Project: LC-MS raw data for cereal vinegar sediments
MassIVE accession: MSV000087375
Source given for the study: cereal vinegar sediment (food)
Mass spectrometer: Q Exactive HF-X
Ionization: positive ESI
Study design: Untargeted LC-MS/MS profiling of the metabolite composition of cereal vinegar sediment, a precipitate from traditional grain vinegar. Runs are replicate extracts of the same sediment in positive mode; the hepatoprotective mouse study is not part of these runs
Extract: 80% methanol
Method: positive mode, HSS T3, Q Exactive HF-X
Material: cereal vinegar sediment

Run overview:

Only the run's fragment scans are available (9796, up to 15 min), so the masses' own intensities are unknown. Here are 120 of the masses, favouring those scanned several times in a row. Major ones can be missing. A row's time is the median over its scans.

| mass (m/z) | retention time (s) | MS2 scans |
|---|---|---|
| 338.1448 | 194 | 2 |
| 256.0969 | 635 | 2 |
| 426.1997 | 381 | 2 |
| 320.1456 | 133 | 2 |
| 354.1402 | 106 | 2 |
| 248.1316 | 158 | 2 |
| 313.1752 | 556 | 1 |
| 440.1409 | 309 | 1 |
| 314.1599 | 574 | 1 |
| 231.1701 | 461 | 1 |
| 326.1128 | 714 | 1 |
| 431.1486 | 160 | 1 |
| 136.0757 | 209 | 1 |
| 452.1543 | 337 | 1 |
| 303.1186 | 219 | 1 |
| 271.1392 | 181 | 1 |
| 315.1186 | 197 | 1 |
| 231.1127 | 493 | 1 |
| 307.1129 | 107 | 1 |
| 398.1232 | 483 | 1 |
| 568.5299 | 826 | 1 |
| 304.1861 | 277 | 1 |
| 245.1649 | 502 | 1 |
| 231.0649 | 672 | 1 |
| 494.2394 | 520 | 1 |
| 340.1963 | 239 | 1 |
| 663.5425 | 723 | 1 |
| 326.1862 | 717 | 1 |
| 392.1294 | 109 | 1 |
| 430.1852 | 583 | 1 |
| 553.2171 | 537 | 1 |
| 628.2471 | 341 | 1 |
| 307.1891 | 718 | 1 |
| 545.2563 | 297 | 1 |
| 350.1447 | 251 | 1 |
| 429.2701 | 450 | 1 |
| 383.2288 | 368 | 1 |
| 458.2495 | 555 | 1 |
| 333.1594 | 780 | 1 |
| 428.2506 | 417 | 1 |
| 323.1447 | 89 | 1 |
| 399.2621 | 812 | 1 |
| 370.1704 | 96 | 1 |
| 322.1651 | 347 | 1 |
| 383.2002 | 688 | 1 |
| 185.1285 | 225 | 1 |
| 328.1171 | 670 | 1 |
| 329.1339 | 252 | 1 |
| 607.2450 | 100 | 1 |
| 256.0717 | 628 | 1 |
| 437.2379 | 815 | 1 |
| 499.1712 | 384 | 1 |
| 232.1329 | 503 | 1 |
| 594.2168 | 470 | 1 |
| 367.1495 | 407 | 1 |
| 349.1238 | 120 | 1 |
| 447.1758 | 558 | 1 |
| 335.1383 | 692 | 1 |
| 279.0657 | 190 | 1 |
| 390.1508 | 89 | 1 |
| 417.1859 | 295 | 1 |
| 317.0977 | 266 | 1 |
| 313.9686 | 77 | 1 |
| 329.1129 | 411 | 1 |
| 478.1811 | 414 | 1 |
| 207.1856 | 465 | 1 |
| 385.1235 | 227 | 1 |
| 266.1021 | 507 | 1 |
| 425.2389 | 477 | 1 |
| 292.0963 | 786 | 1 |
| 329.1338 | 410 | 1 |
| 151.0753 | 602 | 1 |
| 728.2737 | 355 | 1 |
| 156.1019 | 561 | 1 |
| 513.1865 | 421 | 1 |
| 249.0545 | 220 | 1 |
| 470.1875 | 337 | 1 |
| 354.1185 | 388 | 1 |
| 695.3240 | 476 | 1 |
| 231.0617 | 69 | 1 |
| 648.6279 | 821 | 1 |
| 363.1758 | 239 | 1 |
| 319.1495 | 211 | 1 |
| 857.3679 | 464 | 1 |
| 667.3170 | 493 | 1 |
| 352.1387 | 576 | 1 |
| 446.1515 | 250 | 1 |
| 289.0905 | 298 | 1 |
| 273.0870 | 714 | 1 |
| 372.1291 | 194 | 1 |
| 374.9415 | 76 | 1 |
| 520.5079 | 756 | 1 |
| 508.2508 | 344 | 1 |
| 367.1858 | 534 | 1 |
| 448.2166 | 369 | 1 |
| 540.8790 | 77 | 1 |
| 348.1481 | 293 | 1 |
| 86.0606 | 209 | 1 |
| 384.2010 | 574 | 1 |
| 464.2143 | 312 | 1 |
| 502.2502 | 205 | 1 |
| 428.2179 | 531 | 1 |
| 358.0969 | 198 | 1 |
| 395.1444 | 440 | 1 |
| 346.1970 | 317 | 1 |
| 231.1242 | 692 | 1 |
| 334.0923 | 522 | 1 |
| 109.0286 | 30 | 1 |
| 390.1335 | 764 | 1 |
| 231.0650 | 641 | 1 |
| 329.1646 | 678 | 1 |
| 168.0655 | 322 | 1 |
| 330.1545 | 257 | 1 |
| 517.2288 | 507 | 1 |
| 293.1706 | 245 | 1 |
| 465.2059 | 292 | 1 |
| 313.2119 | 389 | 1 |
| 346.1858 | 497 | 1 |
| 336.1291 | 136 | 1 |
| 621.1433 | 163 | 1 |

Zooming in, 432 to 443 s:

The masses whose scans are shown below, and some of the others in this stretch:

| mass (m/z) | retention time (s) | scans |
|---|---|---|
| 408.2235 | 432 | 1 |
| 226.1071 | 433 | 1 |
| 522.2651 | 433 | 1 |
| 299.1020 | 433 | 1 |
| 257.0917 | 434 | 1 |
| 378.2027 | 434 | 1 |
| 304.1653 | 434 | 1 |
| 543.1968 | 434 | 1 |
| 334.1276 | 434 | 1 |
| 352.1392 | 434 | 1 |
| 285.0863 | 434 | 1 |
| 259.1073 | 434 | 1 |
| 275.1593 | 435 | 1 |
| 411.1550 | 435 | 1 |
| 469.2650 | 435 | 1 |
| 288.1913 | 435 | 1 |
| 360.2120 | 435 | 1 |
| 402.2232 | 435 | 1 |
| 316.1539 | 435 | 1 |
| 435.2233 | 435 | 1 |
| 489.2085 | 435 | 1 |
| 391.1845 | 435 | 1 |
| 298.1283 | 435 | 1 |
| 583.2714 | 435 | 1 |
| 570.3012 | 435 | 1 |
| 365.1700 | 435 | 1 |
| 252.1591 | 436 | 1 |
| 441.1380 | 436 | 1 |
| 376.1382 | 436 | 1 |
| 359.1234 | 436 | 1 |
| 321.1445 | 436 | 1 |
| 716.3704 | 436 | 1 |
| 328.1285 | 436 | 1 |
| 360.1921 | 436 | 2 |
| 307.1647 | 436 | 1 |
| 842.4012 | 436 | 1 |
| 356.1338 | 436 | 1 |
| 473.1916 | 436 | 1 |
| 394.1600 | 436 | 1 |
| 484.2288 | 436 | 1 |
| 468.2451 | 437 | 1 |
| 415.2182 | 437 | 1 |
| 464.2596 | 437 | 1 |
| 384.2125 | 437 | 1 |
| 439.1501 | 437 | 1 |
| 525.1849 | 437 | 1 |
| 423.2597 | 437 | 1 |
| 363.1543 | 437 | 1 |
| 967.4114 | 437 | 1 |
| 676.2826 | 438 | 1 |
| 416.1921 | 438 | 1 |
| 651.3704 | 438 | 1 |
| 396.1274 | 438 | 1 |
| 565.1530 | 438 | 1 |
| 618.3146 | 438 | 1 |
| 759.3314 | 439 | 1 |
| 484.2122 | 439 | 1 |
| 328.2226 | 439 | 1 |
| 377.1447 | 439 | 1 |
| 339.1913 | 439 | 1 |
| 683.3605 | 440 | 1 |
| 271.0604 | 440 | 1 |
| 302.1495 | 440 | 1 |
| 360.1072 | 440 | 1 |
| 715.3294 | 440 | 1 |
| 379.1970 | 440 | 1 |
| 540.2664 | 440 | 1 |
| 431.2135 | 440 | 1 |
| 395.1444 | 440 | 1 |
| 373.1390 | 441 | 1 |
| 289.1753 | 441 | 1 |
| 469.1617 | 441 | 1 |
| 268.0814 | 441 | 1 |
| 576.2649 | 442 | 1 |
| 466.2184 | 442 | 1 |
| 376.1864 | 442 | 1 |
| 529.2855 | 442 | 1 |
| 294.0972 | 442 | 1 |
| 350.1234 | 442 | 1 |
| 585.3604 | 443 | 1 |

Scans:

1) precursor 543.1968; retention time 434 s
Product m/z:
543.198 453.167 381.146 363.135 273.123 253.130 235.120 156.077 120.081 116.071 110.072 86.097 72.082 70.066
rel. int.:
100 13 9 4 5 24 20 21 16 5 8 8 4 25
Losses from the precursor: C6H10O5 to 381.146, C6H12O6 to 363.135. Fragments with one fitting formula: 156.077 C6H10N3O2+, 120.081 C8H10N+, 116.071 C5H10NO2+, 110.072 C5H8N3+, 86.097 C5H12N+, 72.082 C4H10N+, 70.066 C4H8N+. Possible markers: 120.081 (phenylalanine immonium), 110.072 (histidine immonium), 86.097 (leucine or isoleucine immonium). No formula scored well. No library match.

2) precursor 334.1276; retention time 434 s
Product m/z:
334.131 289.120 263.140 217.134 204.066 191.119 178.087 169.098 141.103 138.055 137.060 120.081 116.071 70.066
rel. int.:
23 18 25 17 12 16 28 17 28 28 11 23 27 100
Fragments with one fitting formula: 169.098 C8H13N2O2+, 141.103 C7H13N2O+, 138.055 C7H8NO2+, 120.081 C8H10N+, 116.071 C5H10NO2+, 70.066 C4H8N+. Possible markers: 120.081 (phenylalanine immonium), 70.066 (proline immonium). No formula scored well. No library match.

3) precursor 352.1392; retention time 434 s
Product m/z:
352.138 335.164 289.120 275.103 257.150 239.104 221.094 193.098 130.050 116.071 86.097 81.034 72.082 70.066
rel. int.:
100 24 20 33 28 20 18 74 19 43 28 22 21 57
Fragments with one fitting formula: 130.050 C5H8NO3+, 116.071 C5H10NO2+, 86.097 C5H12N+, 81.034 C5H5O+, 72.082 C4H10N+, 70.066 C4H8N+. Possible markers: 86.097 (leucine or isoleucine immonium), 70.066 (proline immonium). No formula scored well. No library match.

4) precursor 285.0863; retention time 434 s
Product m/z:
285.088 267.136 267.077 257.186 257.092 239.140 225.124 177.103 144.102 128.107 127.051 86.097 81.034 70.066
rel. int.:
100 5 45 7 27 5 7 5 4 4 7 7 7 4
Level 4: C15H12N2O4 | [M+H]+.
Fragment ions: m/z 285.088 C15H13N2O4+ (precursor) | m/z 267.077 C15H11N2O3+ (H2O lost) | m/z 257.092 C14H13N2O3+ (CO lost) | m/z 127.051 C5H7N2O2+ (C10H6O2 lost) | m/z 81.034 C5H5O+

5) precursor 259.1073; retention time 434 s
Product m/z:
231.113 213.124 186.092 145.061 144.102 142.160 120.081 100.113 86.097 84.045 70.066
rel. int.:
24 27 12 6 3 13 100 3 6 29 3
Ion formula C14H15N2O3+; adduct and structure open. Estimated probability 1.00. Class: Carboxylic acids and derivatives.
Fragment ions: m/z 231.113 C13H15N2O2+ (CO lost) | m/z 186.092 C12H12NO+ (C2H3NO2 lost) | m/z 145.061 C5H9N2O3+ (C9H6 lost) | m/z 120.081 C8H10N+ (C6H5NO3 lost) | m/z 84.045 C4H6NO+ (C10H9NO2 lost)

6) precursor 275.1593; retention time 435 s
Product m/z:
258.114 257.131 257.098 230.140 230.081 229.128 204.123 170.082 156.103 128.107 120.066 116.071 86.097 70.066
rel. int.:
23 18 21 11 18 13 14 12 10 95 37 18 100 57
Fragments with one fitting formula: 170.082 C8H12NO3+, 156.103 C8H14NO2+, 128.107 C7H14NO+, 120.066 C4H10NO3+, 116.071 C5H10NO2+, 86.097 C5H12N+, 70.066 C4H8N+. Possible markers: 86.097 (leucine or isoleucine immonium), 70.066 (proline immonium). Tentative formulas, best first: C12H23N2O5+ 0.19. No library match.

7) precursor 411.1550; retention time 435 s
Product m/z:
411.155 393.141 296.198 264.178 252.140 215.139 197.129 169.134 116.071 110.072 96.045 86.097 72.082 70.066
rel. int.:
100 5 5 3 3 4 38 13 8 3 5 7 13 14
Fragments with one fitting formula: 116.071 C5H10NO2+, 110.072 C5H8N3+, 96.045 C5H6NO+, 86.097 C5H12N+, 72.082 C4H10N+, 70.066 C4H8N+. Possible markers: 86.097 (leucine or isoleucine immonium), 70.066 (proline immonium). No formula scored well. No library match.

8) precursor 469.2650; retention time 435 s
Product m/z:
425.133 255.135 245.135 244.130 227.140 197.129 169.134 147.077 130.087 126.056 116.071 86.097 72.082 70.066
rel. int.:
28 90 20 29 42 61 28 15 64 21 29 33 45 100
Fragments with one fitting formula: 169.134 C9H17N2O+, 147.077 C5H11N2O3+, 130.087 C6H12NO2+, 126.056 C6H8NO2+, 116.071 C5H10NO2+, 86.097 C5H12N+, 72.082 C4H10N+, 70.066 C4H8N+. Possible markers: 86.097 (leucine or isoleucine immonium), 70.066 (proline immonium). Tentative formulas, best first: C22H37N4O7+ 0.14. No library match.

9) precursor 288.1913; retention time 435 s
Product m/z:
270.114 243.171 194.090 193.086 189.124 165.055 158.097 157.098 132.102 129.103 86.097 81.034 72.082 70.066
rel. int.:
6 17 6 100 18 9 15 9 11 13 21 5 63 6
Losses from the precursor: CH3NO to 243.171. Fragments with one fitting formula: 157.098 C7H13N2O2+, 132.102 C6H14NO2+, 129.103 C6H13N2O+, 86.097 C5H12N+, 81.034 C5H5O+, 72.082 C4H10N+, 70.066 C4H8N+. Possible markers: 86.097 (leucine or isoleucine immonium). Tentative formulas, best first: C13H26N3O4+ 0.23. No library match.

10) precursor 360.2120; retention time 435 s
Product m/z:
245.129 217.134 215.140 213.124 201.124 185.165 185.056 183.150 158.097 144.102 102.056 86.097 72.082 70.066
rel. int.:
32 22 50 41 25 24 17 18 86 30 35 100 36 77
Best ion formula, uncertain: C16H30N3O6+. This scan alone may not settle the call. Estimated probability 0.76.
Chance of each structure for C16H29N3O6 [M+H]+: Ile-Glu-Val, CCC(C)C(N)C(=O)NC(CCC(=O)O)C(=O)NC(C(=O)O)C(C)C, p=0.09 | Leu-Glu-Val, CC(C)CC(N)C(=O)NC(CCC(=O)O)C(=O)NC(C(=O)O)C(C)C, p=0.07 | Val-Glu-Ile, CCC(C)C(NC(=O)C(CCC(=O)O)NC(=O)C(N)C(C)C)C(=O)O, p=0.04 | Glu-Ile-Val, CCC(C)C(NC(=O)C(N)CCC(=O)O)C(=O)NC(C(=O)O)C(C)C, p=0.03 | other, p=0.77
Fragment ions: m/z 245.129 C14H17N2O2+ | m/z 217.134 C13H17N2O+ | m/z 215.140 C10H19N2O3+ (C6H11NO3 lost) | m/z 213.124 C10H17N2O3+ (C6H13NO3 lost) | m/z 201.124 C9H17N2O3+ (C7H13NO3 lost) | m/z 185.165 C10H21N2O+ (C6H9NO5 lost) | m/z 185.056 C7H9N2O4+ (C9H21NO2 lost) | m/z 183.150 C10H19N2O+ (C6H11NO5 lost) | m/z 158.097 C11H12N+ | m/z 144.102 C7H14NO2+ | m/z 102.056 C4H8NO2+ | m/z 86.097 C5H12N+ | m/z 72.082 C4H10N+ | m/z 70.066 C4H8N+

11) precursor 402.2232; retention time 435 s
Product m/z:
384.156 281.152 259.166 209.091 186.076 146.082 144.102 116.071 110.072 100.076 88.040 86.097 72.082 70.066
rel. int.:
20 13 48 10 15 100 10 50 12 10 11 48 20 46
Ion C18H32N3O7+, likely [M+H]+ of C18H31N3O7; structure open. Estimated probability 0.99. Class: Carboxylic acids and derivatives.
Fragment ions: m/z 281.152 C14H21N2O4+ (C4H11NO3 lost) | m/z 259.166 C12H23N2O4+ (C6H9NO3 lost) | m/z 186.076 C8H12NO4+ | m/z 146.082 C6H12NO3+ | m/z 144.102 C7H14NO2+ | m/z 116.071 C5H10NO2+ | m/z 110.072 C5H8N3+ | m/z 100.076 C5H10NO+ | m/z 88.040 C3H6NO2+ | m/z 86.097 C5H12N+ | m/z 72.082 C4H10N+ | m/z 70.066 C4H8N+

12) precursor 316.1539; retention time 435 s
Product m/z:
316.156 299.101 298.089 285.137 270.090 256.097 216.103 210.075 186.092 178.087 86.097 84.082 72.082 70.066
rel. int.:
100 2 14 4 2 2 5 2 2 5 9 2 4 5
Fragments with one fitting formula: 86.097 C5H12N+, 84.082 C5H10N+, 72.082 C4H10N+, 70.066 C4H8N+. Possible markers: 86.097 (leucine or isoleucine immonium), 84.082 (lysine or pipecolate immonium), 70.066 (proline immonium). No formula scored well. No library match.

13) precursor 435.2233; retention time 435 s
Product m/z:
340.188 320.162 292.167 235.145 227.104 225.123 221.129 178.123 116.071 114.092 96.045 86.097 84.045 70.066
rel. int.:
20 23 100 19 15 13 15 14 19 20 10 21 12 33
Fragments with one fitting formula: 116.071 C5H10NO2+, 114.092 C6H12NO+, 96.045 C5H6NO+, 86.097 C5H12N+, 84.045 C4H6NO+, 70.066 C4H8N+. Possible markers: 86.097 (leucine or isoleucine immonium), 70.066 (proline immonium). Tentative formulas, best first: C21H31N4O6+ 0.22. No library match.

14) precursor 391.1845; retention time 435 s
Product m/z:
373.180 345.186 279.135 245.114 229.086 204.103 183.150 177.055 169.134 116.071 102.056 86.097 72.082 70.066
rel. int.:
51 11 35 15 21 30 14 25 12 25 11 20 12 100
Fragments with one fitting formula: 169.134 C9H17N2O+, 116.071 C5H10NO2+, 102.056 C4H8NO2+, 86.097 C5H12N+, 72.082 C4H10N+, 70.066 C4H8N+. Possible markers: 86.097 (leucine or isoleucine immonium), 70.066 (proline immonium). No formula scored well. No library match.

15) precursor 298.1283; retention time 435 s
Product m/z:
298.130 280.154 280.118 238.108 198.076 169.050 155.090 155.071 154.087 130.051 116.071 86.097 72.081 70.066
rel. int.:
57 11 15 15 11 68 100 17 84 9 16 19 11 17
Best ion formula, uncertain: C14H20NO6+. Estimated probability 0.72.
Fragment ions: m/z 298.130 C14H20NO6+ (precursor) | m/z 280.118 C14H18NO5+ (H2O lost) | m/z 238.108 C12H16NO4+ (C2H4O2 lost) | m/z 198.076 C9H12NO4+ (C5H8O2 lost) | m/z 169.050 C8H9O4+ (C6H11NO2 lost) | m/z 155.071 C8H11O3+ (C6H9NO3 lost) | m/z 154.087 C8H12NO2+ (C6H8O4 lost) | m/z 130.051 C5H8NO3+ (C9H12O3 lost) | m/z 116.071 C5H10NO2+ (C9H10O4 lost) | m/z 86.097 C5H12N+ | m/z 72.081 C4H10N+ | m/z 70.066 C4H8N+

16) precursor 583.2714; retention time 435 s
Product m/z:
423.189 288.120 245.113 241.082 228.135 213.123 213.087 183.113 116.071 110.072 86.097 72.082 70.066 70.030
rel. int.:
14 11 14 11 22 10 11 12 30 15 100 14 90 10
Best ion formula, uncertain: C25H39N6O10+. Estimated probability 0.53.
Fragment ions: m/z 423.189 C19H27N4O7+ (C6H12N2O3 lost) | m/z 288.120 C11H18N3O6+ | m/z 245.113 C8H15N5O4+• | m/z 241.082 C8H11N5O4+• | m/z 228.135 C10H18N3O3+ | m/z 183.113 C9H15N2O2+ | m/z 116.071 C5H10NO2+ | m/z 110.072 C5H8N3+ | m/z 86.097 C5H12N+ | m/z 72.082 C4H10N+ | m/z 70.066 C4H8N+ | m/z 70.030 C3H4NO+

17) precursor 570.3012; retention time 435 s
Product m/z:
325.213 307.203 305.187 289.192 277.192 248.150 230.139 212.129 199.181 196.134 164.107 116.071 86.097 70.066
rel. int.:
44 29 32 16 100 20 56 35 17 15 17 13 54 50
Fragments with one fitting formula: 116.071 C5H10NO2+, 86.097 C5H12N+, 70.066 C4H8N+. Possible markers: 86.097 (leucine or isoleucine immonium), 70.066 (proline immonium). Tentative formulas, best first: C27H44N3O10+ 0.10. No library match.

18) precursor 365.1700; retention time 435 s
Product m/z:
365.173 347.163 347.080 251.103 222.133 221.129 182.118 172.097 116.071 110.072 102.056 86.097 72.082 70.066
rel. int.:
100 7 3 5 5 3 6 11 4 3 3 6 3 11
Best ion formula, uncertain: C18H25N2O6+. Estimated probability 0.62.
Fragment ions: m/z 365.173 C18H25N2O6+ (precursor) | m/z 347.163 C18H23N2O5+ (H2O lost) | m/z 251.103 C12H15N2O4+ (C6H10O2 lost) | m/z 221.129 C12H17N2O2+ (C6H8O4 lost) | m/z 182.118 C10H16NO2+ (C8H9NO4 lost) | m/z 172.097 C8H14NO3+ (C10H11NO3 lost) | m/z 116.071 C5H10NO2+ | m/z 102.056 C4H8NO2+ | m/z 86.097 C5H12N+ | m/z 72.082 C4H10N+ | m/z 70.066 C4H8N+

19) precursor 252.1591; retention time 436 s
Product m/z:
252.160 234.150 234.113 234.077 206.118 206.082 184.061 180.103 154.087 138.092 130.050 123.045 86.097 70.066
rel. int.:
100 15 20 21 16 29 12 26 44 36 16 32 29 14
Ion C14H22NO3+, likely [M+H]+ of C14H21NO3; structure open. Estimated probability 0.74.
Fragment ions: m/z 252.160 C14H22NO3+ (precursor) | m/z 234.150 C14H20NO2+ (H2O lost) | m/z 206.118 C12H16NO2+ (C2H6O lost) | m/z 180.103 C10H14NO2+ (C4H8O lost) | m/z 154.087 C8H12NO2+ (C6H10O lost) | m/z 138.092 C8H12NO+ (C6H10O2 lost) | m/z 130.050 C5H8NO3+ (C9H14 lost) | m/z 123.045 C7H7O2+ (C7H15NO lost) | m/z 86.097 C5H12N+ (C9H10O3 lost) | m/z 70.066 C4H8N+ (C10H14O3 lost)

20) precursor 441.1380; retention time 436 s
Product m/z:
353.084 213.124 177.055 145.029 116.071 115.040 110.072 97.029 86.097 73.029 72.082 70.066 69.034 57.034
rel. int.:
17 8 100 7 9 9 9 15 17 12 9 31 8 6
Fragments with one fitting formula: 116.071 C5H10NO2+, 115.040 C5H7O3+, 110.072 C5H8N3+, 97.029 C5H5O2+, 86.097 C5H12N+, 73.029 C3H5O2+, 72.082 C4H10N+, 70.066 C4H8N+, 69.034 C4H5O+, 57.034 C3H5O+. Possible markers: 86.097 (leucine or isoleucine immonium), 70.066 (proline immonium). No formula scored well. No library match.

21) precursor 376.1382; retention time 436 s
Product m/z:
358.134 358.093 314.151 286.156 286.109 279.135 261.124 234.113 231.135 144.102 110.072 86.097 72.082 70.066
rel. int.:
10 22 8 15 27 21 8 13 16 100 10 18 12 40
Fragments with one fitting formula: 144.102 C7H14NO2+, 110.072 C5H8N3+, 86.097 C5H12N+, 72.082 C4H10N+, 70.066 C4H8N+. Possible markers: 86.097 (leucine or isoleucine immonium), 70.066 (proline immonium). No formula scored well. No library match.

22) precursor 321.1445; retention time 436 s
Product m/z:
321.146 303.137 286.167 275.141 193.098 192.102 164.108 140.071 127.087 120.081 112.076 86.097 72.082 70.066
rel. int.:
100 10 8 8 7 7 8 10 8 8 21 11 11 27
Ion formula C16H21N2O5+; adduct and structure open. Estimated probability 1.00. Class: Carboxylic acids and derivatives.
Fragment ions: m/z 321.146 C16H21N2O5+ (precursor) | m/z 275.141 C15H19N2O3+ (CH2O2 lost) | m/z 193.098 C10H13N2O2+ (C6H8O3 lost) | m/z 192.102 C11H14NO2+ (C5H7NO3 lost) | m/z 164.108 C10H14NO+ (C6H7NO4 lost) | m/z 140.071 C7H10NO2+ (C9H11NO3 lost) | m/z 127.087 C6H11N2O+ (C10H10O4 lost) | m/z 120.081 C8H10N+ | m/z 112.076 C6H10NO+ | m/z 86.097 C5H12N+ | m/z 72.082 C4H10N+ | m/z 70.066 C4H8N+

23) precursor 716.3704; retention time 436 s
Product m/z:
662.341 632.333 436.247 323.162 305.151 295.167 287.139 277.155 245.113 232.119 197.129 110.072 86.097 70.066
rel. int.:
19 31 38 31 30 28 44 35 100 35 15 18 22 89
Losses from the precursor: 3 H2O to 662.341. Fragments with one fitting formula: 110.072 C5H8N3+, 86.097 C5H12N+, 70.066 C4H8N+. Possible markers: 110.072 (histidine immonium), 86.097 (leucine or isoleucine immonium), 70.066 (proline immonium). No formula scored well. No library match.

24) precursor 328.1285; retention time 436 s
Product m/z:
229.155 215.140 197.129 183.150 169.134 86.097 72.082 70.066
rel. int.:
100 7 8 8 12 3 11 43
Fragments with one fitting formula: 72.082 C4H10N+, 70.066 C4H8N+. Possible markers: 70.066 (proline immonium). No formula scored well. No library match.

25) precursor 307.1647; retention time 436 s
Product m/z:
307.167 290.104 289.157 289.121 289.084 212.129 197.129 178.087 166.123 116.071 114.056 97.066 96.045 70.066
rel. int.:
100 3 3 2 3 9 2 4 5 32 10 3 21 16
Ion formula C16H23N2O4+; adduct and structure open. Estimated probability 0.94. Class: Carboxylic acids and derivatives.
Fragment ions: m/z 307.167 C16H23N2O4+ (precursor) | m/z 289.157 C16H21N2O3+ (H2O lost) | m/z 212.129 C11H18NO3+ (C5H5NO lost) | m/z 197.129 C10H17N2O2+ (C6H6O2 lost) | m/z 178.087 C10H12NO2+ (C6H11NO2 lost) | m/z 166.123 C10H16NO+ (C6H7NO3 lost) | m/z 116.071 C5H10NO2+ (C11H13NO2 lost) | m/z 114.056 C5H8NO2+ (C11H15NO2 lost) | m/z 97.066 C6H9O+ | m/z 96.045 C5H6NO+ | m/z 70.066 C4H8N+

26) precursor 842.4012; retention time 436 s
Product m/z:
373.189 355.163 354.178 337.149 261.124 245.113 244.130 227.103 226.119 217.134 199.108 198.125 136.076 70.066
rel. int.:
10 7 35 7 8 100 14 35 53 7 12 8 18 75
Fragments with one fitting formula: 136.076 C8H10NO+, 70.066 C4H8N+. Possible markers: 136.076 (tyrosine immonium), 70.066 (proline immonium). No formula scored well. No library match.

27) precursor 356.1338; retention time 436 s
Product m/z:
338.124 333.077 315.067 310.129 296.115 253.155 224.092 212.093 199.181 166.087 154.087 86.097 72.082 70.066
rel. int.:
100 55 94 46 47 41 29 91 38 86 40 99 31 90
Best ion formula, uncertain: C16H22NO8+. Estimated probability 0.56.
Fragment ions: m/z 338.124 C16H20NO7+ (H2O lost) | m/z 310.129 C15H20NO6+ (CH2O2 lost) | m/z 296.115 C14H18NO6+ (C2H4O2 lost) | m/z 224.092 C11H14NO4+ (C5H8O4 lost) | m/z 212.093 C10H14NO4+ (C6H8O4 lost) | m/z 166.087 C9H12NO2+ (C7H10O6 lost) | m/z 154.087 C8H12NO2+ | m/z 86.097 C5H12N+ | m/z 72.082 C4H10N+ | m/z 70.066 C4H8N+

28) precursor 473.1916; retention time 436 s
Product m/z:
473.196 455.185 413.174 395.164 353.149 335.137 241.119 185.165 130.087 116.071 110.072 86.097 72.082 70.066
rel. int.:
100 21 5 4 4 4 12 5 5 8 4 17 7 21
Fragments with one fitting formula: 130.087 C6H12NO2+, 116.071 C5H10NO2+, 110.072 C5H8N3+, 86.097 C5H12N+, 72.082 C4H10N+, 70.066 C4H8N+. Possible markers: 110.072 (histidine immonium), 86.097 (leucine or isoleucine immonium), 70.066 (proline immonium). No formula scored well. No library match.

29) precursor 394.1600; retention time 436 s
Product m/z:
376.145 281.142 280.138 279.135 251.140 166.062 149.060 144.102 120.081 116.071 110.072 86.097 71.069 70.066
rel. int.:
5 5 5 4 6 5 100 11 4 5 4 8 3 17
Fragments with one fitting formula: 144.102 C7H14NO2+, 86.097 C5H12N+, 70.066 C4H8N+. Possible markers: 70.066 (proline immonium). Tentative formulas, best first: C18H24N3O7+ 0.32. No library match.

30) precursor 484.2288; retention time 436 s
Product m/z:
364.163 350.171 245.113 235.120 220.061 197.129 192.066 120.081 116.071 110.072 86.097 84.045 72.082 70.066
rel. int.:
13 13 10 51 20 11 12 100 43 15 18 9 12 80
Best ion formula, uncertain: C22H34N3O9+. Estimated probability 0.53.
Fragment ions: m/z 364.163 C15H26NO9+ (C7H8N2 lost) | m/z 220.061 C11H10NO4+ | m/z 197.129 C10H17N2O2+ | m/z 192.066 C10H10NO3+ | m/z 120.081 C8H10N+ | m/z 116.071 C5H10NO2+ | m/z 110.072 C5H8N3+ | m/z 86.097 C5H12N+ | m/z 84.045 C4H6NO+ | m/z 72.082 C4H10N+ | m/z 70.066 C4H8N+

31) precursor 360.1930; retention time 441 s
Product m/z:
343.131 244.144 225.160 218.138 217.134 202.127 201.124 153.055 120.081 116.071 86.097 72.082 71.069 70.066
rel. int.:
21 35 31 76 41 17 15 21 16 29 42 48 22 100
Best ion formula, uncertain: C19H26N3O4+. This scan alone may not settle the call. Estimated probability 0.52.
Chance of each structure for C19H25N3O4 [M+H]+: Pro-Phe-Pro, O=C(NC(Cc1ccccc1)C(=O)N1CCCC1C(=O)O)C1CCCN1, p=0.33 | other, p=0.67
Fragment ions: m/z 225.160 C12H21N2O2+ (C7H5NO2 lost) | m/z 217.134 C13H17N2O+ (C6H9NO3 lost) | m/z 201.124 C9H17N2O3+ (C10H9NO lost) | m/z 153.055 C8H9O3+ | m/z 120.081 C8H10N+ | m/z 116.071 C5H10NO2+ | m/z 86.097 C5H12N+ | m/z 72.082 C4H10N+ | m/z 70.066 C4H8N+

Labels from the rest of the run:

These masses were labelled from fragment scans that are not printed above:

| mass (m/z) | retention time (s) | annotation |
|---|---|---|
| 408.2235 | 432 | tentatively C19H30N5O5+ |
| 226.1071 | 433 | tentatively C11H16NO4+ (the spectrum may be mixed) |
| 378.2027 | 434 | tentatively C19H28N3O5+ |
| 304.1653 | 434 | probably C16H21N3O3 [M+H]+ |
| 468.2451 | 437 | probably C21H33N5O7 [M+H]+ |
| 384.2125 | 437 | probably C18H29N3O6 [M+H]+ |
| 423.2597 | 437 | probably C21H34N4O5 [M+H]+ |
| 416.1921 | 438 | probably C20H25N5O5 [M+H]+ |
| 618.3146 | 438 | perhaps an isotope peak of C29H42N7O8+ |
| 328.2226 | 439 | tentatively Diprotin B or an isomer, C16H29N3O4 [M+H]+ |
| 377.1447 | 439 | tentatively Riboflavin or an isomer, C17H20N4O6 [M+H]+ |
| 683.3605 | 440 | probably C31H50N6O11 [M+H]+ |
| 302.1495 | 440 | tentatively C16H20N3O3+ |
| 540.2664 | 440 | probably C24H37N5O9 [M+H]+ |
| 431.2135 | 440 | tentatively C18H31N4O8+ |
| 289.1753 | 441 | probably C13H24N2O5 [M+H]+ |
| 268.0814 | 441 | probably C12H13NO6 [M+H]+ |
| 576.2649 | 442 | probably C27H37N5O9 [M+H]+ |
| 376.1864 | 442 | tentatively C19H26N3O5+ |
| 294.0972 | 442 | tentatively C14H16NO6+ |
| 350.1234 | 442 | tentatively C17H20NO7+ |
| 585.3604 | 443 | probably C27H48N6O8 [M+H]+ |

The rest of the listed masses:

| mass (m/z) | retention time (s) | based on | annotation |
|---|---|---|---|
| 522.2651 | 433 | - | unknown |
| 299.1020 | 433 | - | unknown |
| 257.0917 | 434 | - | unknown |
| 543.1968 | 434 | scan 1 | unknown |
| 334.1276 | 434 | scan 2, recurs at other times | unknown (perhaps background, or a peak's tail) |
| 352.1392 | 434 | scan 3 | unknown |
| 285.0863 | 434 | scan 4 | probably C15H12N2O4 [M+H]+ |
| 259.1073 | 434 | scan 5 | C14H15N2O3+ |
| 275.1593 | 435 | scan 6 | unknown |
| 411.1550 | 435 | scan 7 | unknown |
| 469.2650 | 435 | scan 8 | unknown |
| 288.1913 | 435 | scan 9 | unknown |
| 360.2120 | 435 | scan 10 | tentatively C16H30N3O6+ |
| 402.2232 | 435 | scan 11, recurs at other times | probably C18H31N3O7 [M+H]+ (perhaps background, or a peak's tail) |
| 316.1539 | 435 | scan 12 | unknown |
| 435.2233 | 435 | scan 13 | unknown |
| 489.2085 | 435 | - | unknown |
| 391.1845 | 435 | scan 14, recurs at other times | unknown (perhaps background, or a peak's tail) |
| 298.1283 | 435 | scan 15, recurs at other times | tentatively C14H20NO6+ (perhaps background, or a peak's tail) |
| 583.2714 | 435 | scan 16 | tentatively C25H39N6O10+ |
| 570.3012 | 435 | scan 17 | unknown |
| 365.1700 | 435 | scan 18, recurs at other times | tentatively C18H25N2O6+ (perhaps background, or a peak's tail) |
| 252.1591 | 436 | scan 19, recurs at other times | probably C14H21NO3 [M+H]+ (perhaps background, or a peak's tail) |
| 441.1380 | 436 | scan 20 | unknown |
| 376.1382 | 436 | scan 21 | unknown |
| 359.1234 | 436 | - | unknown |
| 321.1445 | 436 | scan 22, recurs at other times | C16H21N2O5+ (perhaps background, or a peak's tail) |
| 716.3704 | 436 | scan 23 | unknown |
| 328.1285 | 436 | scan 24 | unknown |
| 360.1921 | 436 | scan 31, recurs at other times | tentatively C19H26N3O4+ (perhaps background, or a peak's tail) |
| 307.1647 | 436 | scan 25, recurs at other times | C16H23N2O4+ (perhaps background, or a peak's tail) |
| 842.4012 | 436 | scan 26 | unknown |
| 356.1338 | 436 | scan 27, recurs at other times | tentatively C16H22NO8+ (perhaps background, or a peak's tail) |
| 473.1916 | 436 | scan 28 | unknown |
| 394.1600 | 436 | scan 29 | unknown |
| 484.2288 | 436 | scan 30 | tentatively C22H34N3O9+ |
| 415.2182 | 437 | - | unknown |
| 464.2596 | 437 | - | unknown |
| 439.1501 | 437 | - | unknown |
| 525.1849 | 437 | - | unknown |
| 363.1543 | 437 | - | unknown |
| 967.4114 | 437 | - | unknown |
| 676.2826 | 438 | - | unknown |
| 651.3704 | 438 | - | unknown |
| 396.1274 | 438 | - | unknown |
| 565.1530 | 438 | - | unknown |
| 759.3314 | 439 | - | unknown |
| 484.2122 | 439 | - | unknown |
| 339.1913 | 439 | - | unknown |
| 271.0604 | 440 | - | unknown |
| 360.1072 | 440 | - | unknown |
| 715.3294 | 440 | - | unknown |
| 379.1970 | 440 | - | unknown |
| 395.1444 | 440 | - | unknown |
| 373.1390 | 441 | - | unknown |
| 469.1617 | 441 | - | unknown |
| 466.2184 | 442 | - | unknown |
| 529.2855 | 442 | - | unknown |